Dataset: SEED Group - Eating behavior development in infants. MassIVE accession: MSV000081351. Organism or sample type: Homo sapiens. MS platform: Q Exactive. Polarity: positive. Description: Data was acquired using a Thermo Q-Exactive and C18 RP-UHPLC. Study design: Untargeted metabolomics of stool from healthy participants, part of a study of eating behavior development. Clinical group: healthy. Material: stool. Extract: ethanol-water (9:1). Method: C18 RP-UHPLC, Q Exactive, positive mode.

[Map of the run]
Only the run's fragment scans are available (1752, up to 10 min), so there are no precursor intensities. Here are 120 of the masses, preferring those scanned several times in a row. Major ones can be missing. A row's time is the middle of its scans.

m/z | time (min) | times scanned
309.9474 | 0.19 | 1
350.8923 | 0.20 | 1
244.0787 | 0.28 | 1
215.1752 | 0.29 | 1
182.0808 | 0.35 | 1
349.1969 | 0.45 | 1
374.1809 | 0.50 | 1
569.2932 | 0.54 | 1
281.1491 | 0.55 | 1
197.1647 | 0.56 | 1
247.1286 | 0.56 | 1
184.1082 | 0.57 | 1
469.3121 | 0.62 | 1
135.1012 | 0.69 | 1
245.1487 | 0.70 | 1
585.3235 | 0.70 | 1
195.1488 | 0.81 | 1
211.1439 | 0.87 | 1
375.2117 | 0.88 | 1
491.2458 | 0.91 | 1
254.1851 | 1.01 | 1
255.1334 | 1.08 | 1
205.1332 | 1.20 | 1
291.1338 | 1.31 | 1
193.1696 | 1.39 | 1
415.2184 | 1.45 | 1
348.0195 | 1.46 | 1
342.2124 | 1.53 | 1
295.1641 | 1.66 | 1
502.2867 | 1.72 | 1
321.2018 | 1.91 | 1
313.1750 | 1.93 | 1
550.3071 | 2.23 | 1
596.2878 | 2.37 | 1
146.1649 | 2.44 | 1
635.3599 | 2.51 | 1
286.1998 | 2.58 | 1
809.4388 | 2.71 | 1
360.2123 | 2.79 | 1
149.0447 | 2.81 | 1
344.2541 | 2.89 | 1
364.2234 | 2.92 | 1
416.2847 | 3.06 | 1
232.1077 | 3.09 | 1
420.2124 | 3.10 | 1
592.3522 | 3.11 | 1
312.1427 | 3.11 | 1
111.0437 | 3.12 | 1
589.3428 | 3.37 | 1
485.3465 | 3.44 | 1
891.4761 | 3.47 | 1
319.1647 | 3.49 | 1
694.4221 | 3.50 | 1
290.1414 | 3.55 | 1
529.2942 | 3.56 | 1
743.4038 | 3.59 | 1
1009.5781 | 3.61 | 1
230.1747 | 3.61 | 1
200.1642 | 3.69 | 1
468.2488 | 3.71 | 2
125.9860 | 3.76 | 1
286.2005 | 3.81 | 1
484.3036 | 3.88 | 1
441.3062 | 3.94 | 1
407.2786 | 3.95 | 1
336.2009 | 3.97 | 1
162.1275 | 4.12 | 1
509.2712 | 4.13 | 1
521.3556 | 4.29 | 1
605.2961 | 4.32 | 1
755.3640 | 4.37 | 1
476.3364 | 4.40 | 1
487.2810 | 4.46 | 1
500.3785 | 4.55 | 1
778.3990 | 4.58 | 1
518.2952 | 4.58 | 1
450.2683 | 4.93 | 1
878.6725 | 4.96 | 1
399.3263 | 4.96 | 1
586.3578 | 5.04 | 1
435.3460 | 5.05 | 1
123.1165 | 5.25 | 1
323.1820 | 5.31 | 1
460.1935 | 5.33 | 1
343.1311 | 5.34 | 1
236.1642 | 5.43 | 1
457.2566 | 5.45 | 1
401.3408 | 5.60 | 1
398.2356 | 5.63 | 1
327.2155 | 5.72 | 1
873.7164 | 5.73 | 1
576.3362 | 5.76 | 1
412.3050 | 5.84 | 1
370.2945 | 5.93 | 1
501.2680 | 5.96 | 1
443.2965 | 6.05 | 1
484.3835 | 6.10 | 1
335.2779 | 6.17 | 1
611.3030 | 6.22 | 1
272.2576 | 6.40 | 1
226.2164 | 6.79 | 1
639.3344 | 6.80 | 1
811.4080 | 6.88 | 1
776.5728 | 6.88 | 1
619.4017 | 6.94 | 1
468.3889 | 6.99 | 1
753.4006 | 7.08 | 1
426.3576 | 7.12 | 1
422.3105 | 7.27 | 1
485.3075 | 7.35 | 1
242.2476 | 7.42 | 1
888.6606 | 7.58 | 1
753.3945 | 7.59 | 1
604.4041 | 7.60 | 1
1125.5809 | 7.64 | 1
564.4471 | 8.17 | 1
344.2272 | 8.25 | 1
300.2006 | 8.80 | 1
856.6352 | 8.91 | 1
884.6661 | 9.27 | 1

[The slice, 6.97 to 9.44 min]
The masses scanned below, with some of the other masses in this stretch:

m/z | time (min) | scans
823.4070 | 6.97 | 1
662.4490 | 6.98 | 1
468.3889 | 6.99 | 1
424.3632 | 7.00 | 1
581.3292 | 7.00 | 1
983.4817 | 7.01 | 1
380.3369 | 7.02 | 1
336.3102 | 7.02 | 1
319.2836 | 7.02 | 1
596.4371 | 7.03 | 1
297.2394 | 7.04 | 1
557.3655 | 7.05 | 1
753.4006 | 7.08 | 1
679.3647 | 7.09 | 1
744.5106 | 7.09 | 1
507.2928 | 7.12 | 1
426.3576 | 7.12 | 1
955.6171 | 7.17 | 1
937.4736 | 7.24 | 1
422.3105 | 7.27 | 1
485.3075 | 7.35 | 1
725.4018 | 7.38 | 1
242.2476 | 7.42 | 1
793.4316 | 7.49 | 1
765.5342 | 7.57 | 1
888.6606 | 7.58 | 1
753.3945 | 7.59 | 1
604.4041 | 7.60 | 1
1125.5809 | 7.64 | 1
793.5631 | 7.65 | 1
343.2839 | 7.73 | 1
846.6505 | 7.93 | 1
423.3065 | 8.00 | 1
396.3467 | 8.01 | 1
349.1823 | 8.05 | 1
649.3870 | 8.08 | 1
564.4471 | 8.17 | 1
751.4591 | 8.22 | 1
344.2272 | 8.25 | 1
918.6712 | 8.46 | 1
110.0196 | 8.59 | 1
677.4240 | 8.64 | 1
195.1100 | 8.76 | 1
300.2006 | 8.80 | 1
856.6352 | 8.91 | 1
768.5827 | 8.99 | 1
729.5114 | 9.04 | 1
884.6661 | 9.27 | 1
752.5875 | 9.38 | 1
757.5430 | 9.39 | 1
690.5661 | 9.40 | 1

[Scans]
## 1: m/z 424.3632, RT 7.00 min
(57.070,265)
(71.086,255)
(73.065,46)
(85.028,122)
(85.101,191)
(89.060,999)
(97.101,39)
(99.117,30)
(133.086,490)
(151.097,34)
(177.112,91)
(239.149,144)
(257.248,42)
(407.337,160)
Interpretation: Tentatively Laureth-5, CCCCCCCCCCCCOCCOCCOCCOCCOCCO or a related isomer (C22H46O6, [M+NH4]+). Estimated probability 0.69.
Annotated peaks:
  407.337 C22H47O6+ loss of NH3
  239.149 C10H23O6+
  85.101 C6H13+
  85.028 C4H5O2+
  73.065 C4H9O+
  71.086 C5H11+
  57.070 C4H9+

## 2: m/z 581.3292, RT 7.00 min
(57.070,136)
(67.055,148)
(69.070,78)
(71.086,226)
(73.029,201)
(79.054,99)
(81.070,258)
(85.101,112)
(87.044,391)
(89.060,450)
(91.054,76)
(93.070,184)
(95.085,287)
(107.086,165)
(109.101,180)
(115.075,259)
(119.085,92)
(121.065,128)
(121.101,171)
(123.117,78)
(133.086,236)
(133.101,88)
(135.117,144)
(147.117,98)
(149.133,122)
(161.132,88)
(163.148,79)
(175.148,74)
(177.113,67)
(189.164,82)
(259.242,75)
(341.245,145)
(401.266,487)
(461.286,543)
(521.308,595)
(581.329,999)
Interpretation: Best ion formula, uncertain: C29H50NaO10+. This ion alone may not settle the call. Estimated probability 0.77.
Annotated peaks:
  581.329 precursor
  521.308 C27H46NaO8+ loss of C2H4O2
  461.286 C25H42NaO6+
  401.266 C23H38NaO4+
  341.245 C21H34NaO2+
  259.242 C19H31+
  189.164 C14H21+
  177.113 C8H17O4+
  175.148 C13H19+
  163.148 C12H19+
  161.132 C12H17+
  149.133 C11H17+
  147.117 C11H15+
  135.117 C10H15+
  133.101 C10H13+
  133.086 C6H13O3+
  123.117 C9H15+
  121.101 C9H13+
  121.065 C8H9O+
  119.085 C9H11+
  115.075 C6H11O2+
  109.101 C8H13+
  107.086 C8H11+
  95.085 C7H11+
  93.070 C7H9+
  91.054 C7H7+
  89.060 C4H9O2+
  87.044 C4H7O2+
  85.101 C6H13+
  81.070 C6H9+
  79.054 C6H7+
  73.029 C3H5O2+
  71.086 C5H11+
  69.070 C5H9+
  67.055 C5H7+
  57.070 C4H9+

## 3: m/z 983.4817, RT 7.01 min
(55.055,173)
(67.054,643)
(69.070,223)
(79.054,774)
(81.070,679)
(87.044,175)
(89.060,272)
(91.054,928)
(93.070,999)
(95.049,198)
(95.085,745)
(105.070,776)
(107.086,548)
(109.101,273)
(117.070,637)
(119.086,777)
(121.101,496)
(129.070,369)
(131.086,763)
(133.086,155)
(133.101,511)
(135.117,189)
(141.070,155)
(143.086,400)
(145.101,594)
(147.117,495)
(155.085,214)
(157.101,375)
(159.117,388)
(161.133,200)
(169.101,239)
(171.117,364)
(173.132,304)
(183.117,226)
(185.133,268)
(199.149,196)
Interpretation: Fragments with one fitting formula: 173.132 C13H17+, 171.117 C13H15+, 169.101 C13H13+, 161.133 C12H17+, 159.117 C12H15+, 157.101 C12H13+, 155.085 C12H11+, 147.117 C11H15+, 145.101 C11H13+, 143.086 C11H11+, 141.070 C11H9+, 135.117 C10H15+, 133.101 C10H13+, 133.086 C6H13O3+, 131.086 C10H11+, 129.070 C10H9+, 121.101 C9H13+, 119.086 C9H11+, 117.070 C9H9+, 109.101 C8H13+, 107.086 C8H11+, 105.070 C8H9+, 95.085 C7H11+, 95.049 C6H7O+, 93.070 C7H9+, 91.054 C7H7+, 89.060 C4H9O2+, 87.044 C4H7O2+, 81.070 C6H9+, 79.054 C6H7+, 69.070 C5H9+, 67.054 C5H7+, 55.055 C4H7+. Commonly read as 133.086 (polyethylene glycol unit), 91.054 (benzyl or tropylium), 89.060 (polyethylene glycol unit), though other structures fit.

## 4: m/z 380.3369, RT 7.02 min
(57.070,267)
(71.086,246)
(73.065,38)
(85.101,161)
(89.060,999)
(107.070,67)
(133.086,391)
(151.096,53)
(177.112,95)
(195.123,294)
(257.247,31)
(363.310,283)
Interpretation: Likely 3,6,9,12-Tetraoxatetracosan-1-ol, CCCCCCCCCCCCOCCOCCOCCOCCO or a close isomer (C20H42O5, [M+NH4]+). Estimated probability 0.80. Class: Organooxygen compounds.
Annotated peaks:
  363.310 C20H43O5+ loss of NH3
  195.123 C8H19O5+
  151.096 C6H15O4+
  107.070 C4H11O3+
  85.101 C6H13+
  71.086 C5H11+
  57.070 C4H9+

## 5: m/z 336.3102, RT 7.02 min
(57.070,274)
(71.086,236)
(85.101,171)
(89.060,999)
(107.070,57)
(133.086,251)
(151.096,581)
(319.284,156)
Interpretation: Likely Triethylene Glycol Monododecyl Ether, CCCCCCCCCCCCOCCOCCOCCO or a close isomer (C18H38O4, [M+NH4]+). Estimated probability 0.71.
Annotated peaks:
  319.284 C18H39O4+ loss of NH3
  151.096 C6H15O4+
  107.070 C4H11O3+
  85.101 C6H13+
  71.086 C5H11+
  57.070 C4H9+

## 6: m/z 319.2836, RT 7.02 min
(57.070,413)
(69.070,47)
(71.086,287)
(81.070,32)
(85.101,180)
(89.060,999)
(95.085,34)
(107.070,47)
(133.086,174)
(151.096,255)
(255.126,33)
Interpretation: Elutes with scan 5, and the two masses fit one molecule, C18H38O4, as [M+NH4]+ there and [M+H]+ here. Level 2: Triethylene Glycol Monododecyl Ether | C18H38O4 | [M+H]+ | CCCCCCCCCCCCOCCOCCOCCO Chain isomers are possible.
Annotated peaks:
  151.096 C6H15O4+
  107.070 C4H11O3+
  85.101 C6H13+
  71.086 C5H11+
  57.070 C4H9+

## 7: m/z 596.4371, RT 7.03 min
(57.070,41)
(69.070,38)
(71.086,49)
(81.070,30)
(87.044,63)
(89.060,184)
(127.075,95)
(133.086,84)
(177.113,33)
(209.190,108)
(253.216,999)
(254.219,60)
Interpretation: C30H62NO10+; most likely C30H58O10 as [M+NH4]+. No structure assigned. Estimated probability 0.81.
Annotated peaks:
  253.216 C16H29O2+
  209.190 C14H25O+
  133.086 C6H13O3+
  127.075 C7H11O2+
  89.060 C4H9O2+
  87.044 C4H7O2+
  71.086 C5H11+
  57.070 C4H9+
Ranked candidates for C30H58O10 [M+NH4]+:
  CCCCCCCCCCCC=CC(=O)OCCOCCOCCOCCOCCOCCOCCOCCO (in silico): 10%
  none of these: 90%

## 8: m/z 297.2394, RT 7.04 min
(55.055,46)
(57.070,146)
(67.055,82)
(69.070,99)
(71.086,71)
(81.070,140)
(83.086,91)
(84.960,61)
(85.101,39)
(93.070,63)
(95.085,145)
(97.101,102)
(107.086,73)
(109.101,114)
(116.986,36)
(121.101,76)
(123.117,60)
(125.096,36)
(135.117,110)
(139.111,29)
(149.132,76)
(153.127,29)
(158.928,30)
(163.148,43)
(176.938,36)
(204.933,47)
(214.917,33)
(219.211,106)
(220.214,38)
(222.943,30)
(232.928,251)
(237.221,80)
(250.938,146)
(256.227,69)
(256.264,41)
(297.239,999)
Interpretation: Ion formula C16H34NaO3+; adduct and structure open. This ion alone may not settle the call. Estimated probability 0.97.
Annotated peaks:
  297.239 precursor
  237.221 C16H29O+
  219.211 C16H27+
  163.148 C12H19+
  153.127 C10H17O+
  149.132 C11H17+
  139.111 C9H15O+
  135.117 C10H15+
  125.096 C8H13O+
  123.117 C9H15+
  121.101 C9H13+
  109.101 C8H13+
  107.086 C8H11+
  97.101 C7H13+
  95.085 C7H11+
  93.070 C7H9+
  85.101 C6H13+
  83.086 C6H11+
  81.070 C6H9+
  71.086 C5H11+
  69.070 C5H9+
  67.055 C5H7+
  57.070 C4H9+
  55.055 C4H7+

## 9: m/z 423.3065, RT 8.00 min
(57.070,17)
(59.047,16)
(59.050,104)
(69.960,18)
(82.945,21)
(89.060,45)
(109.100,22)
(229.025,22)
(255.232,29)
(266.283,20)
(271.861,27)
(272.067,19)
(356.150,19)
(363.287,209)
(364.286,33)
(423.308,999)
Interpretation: Losses from the precursor: C2H4O2 to 363.287. Fragments with one fitting formula: 89.060 C4H9O2+, 59.050 C3H7O+, 57.070 C4H9+. Commonly read as 89.060 (polyethylene glycol unit), though other structures fit. Candidate ion formulas, none certain: C20H43N2O7+, score 0.11.

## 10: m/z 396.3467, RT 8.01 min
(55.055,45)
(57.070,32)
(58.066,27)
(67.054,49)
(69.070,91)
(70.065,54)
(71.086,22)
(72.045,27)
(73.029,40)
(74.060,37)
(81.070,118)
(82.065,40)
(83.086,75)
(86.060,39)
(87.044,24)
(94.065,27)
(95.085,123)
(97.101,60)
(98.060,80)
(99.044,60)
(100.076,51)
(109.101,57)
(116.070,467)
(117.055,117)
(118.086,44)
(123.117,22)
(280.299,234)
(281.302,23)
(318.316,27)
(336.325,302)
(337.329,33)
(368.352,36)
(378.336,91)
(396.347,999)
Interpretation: Ion formula C24H46NO3+; adduct and structure open. Estimated probability 0.96.
Annotated peaks:
  396.347 precursor
  378.336 C24H44NO2+ loss of H2O
  368.352 C23H46NO2+ loss of CO
  336.325 C22H42NO+ loss of C2H4O2
  318.316 C22H40N+ loss of C2H6O3
  280.299 C19H38N+
  123.117 C9H15+
  118.086 C5H12NO2+
  117.055 C5H9O3+
  116.070 C5H10NO2+
  109.101 C8H13+
  100.076 C5H10NO+
  99.044 C5H7O2+
  98.060 C5H8NO+
  97.101 C7H13+
  95.085 C7H11+
  94.065 C6H8N+
  87.044 C4H7O2+
  86.060 C4H8NO+
  83.086 C6H11+
  82.065 C5H8N+
  81.070 C6H9+
  74.060 C3H8NO+
  73.029 C3H5O2+
  72.045 C3H6NO+
  71.086 C5H11+
  70.065 C4H8N+
  69.070 C5H9+
  67.054 C5H7+
  58.066 C3H8N+
  57.070 C4H9+
  55.055 C4H7+

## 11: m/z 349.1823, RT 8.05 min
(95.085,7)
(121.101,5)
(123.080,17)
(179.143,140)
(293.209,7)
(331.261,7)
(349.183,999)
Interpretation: [M+Na]+ of C14H30O8, probably heptaethylene glycol, OCCOCCOCCOCCOCCOCCOCCO. Estimated probability 0.78. Class: Organooxygen compounds. This ion alone may not settle the call.
Annotated peaks:
  349.183 precursor
  179.143 C12H19O+
  123.080 C8H11O+
  95.085 C7H11+

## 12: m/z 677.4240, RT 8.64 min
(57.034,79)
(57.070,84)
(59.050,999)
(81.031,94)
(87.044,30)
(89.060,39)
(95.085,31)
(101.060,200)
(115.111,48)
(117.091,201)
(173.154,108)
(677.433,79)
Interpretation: Candidate ion formulas, none certain: C38H61O10+, score 0.55; C36H62NaO10+, score 0.12. If right, neutral C38H60O10, [M+H]+. If C38H61O10+: peaks explained: 173.154 C10H21O2+, 117.091 C6H13O2+, 115.111 C7H15O+, 101.060 C5H9O2+, 59.050 C3H7O+, 57.070 C4H9+, 57.034 C3H5O+.

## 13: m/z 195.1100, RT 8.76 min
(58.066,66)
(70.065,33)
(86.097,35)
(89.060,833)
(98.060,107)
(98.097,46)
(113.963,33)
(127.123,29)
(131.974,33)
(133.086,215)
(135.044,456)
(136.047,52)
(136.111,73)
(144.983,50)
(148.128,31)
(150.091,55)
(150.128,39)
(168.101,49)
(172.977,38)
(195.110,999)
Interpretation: Fragments with one fitting formula: 136.111 C9H14N+, 133.086 C6H13O3+, 98.097 C6H12N+, 98.060 C5H8NO+, 89.060 C4H9O2+, 58.066 C3H8N+. Commonly read as 133.086 (polyethylene glycol unit), 89.060 (polyethylene glycol unit), though other structures fit.

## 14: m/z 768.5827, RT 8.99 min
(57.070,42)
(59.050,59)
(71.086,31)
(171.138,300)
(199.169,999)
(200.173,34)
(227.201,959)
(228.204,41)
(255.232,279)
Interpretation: C40H82NO12+; most likely C40H78O12 as [M+NH4]+. No structure assigned. Estimated probability 0.99.
Annotated peaks:
  255.232 C16H31O2+
  227.201 C14H27O2+
  199.169 C12H23O2+
  171.138 C10H19O2+
  59.050 C3H7O+
  57.070 C4H9+
Ranked candidates for C40H78O12 [M+NH4]+:
  CCCCCCCCCCCC(=O)OCCOCCOCCOCCOCCOCCOCCOCCOCCOC(=O)CCCCCCCCC: 44%
  CCCCCCCCCCCCCC(=O)OCCOCCOCCOCCOCCOCCOCCOCCOCCOC(=O)CCCCCCC (in silico): 8%
  none of these: 48%

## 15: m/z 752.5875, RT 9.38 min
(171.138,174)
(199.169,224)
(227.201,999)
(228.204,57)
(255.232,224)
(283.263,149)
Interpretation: Tentatively CCCCCCCCCCCC(=O)OCCOCCOCCOCCOCCOCCOCCOCCOC(=O)CCCCCCCCCCC or a related isomer (C40H78O11, [M+NH4]+). Estimated probability 0.52. Class: Glycerolipids.
Annotated peaks:
  283.263 C18H35O2+
  255.232 C16H31O2+
  227.201 C14H27O2+
  199.169 C12H23O2+
  171.138 C10H19O2+

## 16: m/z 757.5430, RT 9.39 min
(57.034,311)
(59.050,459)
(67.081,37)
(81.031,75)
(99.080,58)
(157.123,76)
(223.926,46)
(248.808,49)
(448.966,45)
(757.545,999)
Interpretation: Appears at about the same time as scan 15, and the two masses fit one molecule, C40H78O11, as [M+NH4]+ there and [M+Na]+ here. The ion is then C40H78NaO11+.
Annotated peaks:
  757.545 precursor
  157.123 C9H17O2+
  99.080 C6H11O+
  81.031 C3H6NaO+
  59.050 C3H7O+
  57.034 C3H5O+

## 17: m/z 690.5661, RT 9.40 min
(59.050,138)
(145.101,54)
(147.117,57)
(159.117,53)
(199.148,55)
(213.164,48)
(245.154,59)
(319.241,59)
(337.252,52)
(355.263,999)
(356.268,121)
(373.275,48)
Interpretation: [M+NH4]+ of C42H72O6: CCCCCCCCC=CCCCCCCCC(=O)OC1CCC2(C)C(C1)CC(O)C1C2CC(O)C2(C)C(C(C)CCC(=O)O)CCC12, or an isomer much like it. Estimated probability 0.95.
Annotated peaks:
  373.275 C24H37O3+
  355.263 C24H35O2+
  337.252 C24H33O+
  319.241 C24H31+
  245.154 C16H21O2+
  213.164 C16H21+
  199.148 C15H19+
  159.117 C12H15+
  147.117 C11H15+
  145.101 C11H13+
  59.050 C3H7O+
Ranked candidates for C42H72O6 [M+NH4]+:
  CCCCCCCCC=CCCCCCCCC(=O)OC1CCC2(C)C(C1)CC(O)C1C2CC(O)C2(C)C(C(C)CCC(=O)O)CCC12: 27%
  none of these: 73%

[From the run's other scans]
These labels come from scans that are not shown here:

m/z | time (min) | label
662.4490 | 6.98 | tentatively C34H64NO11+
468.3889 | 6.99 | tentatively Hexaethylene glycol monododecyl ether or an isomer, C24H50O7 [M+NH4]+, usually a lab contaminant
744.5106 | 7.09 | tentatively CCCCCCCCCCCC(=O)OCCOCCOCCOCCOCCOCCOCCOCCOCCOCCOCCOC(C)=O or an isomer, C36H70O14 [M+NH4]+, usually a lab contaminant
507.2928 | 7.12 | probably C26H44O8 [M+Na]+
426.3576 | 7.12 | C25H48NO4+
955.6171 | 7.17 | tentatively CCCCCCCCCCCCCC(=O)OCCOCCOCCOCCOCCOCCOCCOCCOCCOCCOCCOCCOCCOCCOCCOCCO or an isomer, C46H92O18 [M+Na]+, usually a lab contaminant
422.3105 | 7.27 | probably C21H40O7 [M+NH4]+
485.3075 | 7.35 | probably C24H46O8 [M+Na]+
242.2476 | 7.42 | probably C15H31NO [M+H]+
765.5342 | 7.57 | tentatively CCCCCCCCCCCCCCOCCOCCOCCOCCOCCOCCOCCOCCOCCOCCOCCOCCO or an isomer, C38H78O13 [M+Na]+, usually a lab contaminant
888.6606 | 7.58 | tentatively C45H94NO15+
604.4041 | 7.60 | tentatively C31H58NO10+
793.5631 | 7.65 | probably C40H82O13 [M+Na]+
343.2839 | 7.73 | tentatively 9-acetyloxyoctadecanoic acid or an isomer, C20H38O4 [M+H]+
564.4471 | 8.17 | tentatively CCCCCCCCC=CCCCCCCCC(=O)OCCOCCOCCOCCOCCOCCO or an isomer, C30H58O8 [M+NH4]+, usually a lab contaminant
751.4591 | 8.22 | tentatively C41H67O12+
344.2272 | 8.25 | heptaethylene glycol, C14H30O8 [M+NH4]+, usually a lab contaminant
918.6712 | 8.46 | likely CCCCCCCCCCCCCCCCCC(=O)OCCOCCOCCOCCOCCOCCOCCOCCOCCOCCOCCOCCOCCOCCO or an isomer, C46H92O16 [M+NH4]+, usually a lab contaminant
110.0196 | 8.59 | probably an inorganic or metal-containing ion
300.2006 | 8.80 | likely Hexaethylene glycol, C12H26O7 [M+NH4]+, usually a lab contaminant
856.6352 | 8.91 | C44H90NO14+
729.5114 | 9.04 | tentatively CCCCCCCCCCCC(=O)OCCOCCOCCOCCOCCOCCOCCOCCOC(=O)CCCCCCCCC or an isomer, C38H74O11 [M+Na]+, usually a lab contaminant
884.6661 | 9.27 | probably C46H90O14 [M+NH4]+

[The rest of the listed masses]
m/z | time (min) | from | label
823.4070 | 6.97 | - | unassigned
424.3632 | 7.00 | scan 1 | tentatively Laureth-5 or an isomer, C22H46O6 [M+NH4]+, usually a lab contaminant
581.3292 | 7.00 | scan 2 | tentatively C29H50NaO10+
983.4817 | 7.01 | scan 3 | unassigned
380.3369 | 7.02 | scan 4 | likely 3,6,9,12-Tetraoxatetracosan-1-ol or an isomer, C20H42O5 [M+NH4]+, usually a lab contaminant
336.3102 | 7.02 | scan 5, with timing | probably [M+NH4]+ of the molecule that gives 319.2836 (putatively Triethylene Glycol Monododecyl Ether or an isomer), usually a lab contaminant
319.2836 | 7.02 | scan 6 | putatively Triethylene Glycol Monododecyl Ether or an isomer, C18H38O4 [M+H]+, usually a lab contaminant
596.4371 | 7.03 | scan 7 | probably C30H58O10 [M+NH4]+
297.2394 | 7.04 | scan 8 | probably C16H34NaO3+
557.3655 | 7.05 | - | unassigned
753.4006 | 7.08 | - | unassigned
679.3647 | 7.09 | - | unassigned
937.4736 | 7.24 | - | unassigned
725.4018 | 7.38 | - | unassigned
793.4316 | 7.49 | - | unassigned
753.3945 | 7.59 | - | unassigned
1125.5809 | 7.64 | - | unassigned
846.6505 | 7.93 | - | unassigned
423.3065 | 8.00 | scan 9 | unassigned
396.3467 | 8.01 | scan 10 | C24H46NO3+
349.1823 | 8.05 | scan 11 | likely heptaethylene glycol, C14H30O8 [M+Na]+, usually a lab contaminant
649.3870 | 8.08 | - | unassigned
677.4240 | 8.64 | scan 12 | unassigned
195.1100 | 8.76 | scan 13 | unassigned
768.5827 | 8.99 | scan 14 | probably C40H78O12 [M+NH4]+
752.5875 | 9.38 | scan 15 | tentatively CCCCCCCCCCCC(=O)OCCOCCOCCOCCOCCOCCOCCOCCOC(=O)CCCCCCCCCCC or an isomer, C40H78O11 [M+NH4]+, usually a lab contaminant
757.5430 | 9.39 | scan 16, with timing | probably [M+Na]+ of the molecule that gives 752.5875 (C40H78O11), usually a lab contaminant
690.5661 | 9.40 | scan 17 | CCCCCCCCC=CCCCCCCCC(=O)OC1CCC2(C)C(C1)CC(O)C1C2CC(O)C2(C)C(C(C)CCC(=O)O)CCC12 or an isomer, C42H72O6 [M+NH4]+

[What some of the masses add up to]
- At 7.02 min, 2 masses probably come from one molecule, putatively Triethylene Glycol Monododecyl Ether or an isomer (C18H38O4), usually a lab contaminant: 319.2836 [M+H]+ and 336.3102 [M+NH4]+.
- At 9.38 min, 2 masses probably come from one molecule, tentatively CCCCCCCCCCCC(=O)OCCOCCOCCOCCOCCOCCOCCOCCOC(=O)CCCCCCCCCCC or an isomer (C40H78O11), usually a lab contaminant: 752.5875 [M+NH4]+ and 757.5430 [M+Na]+.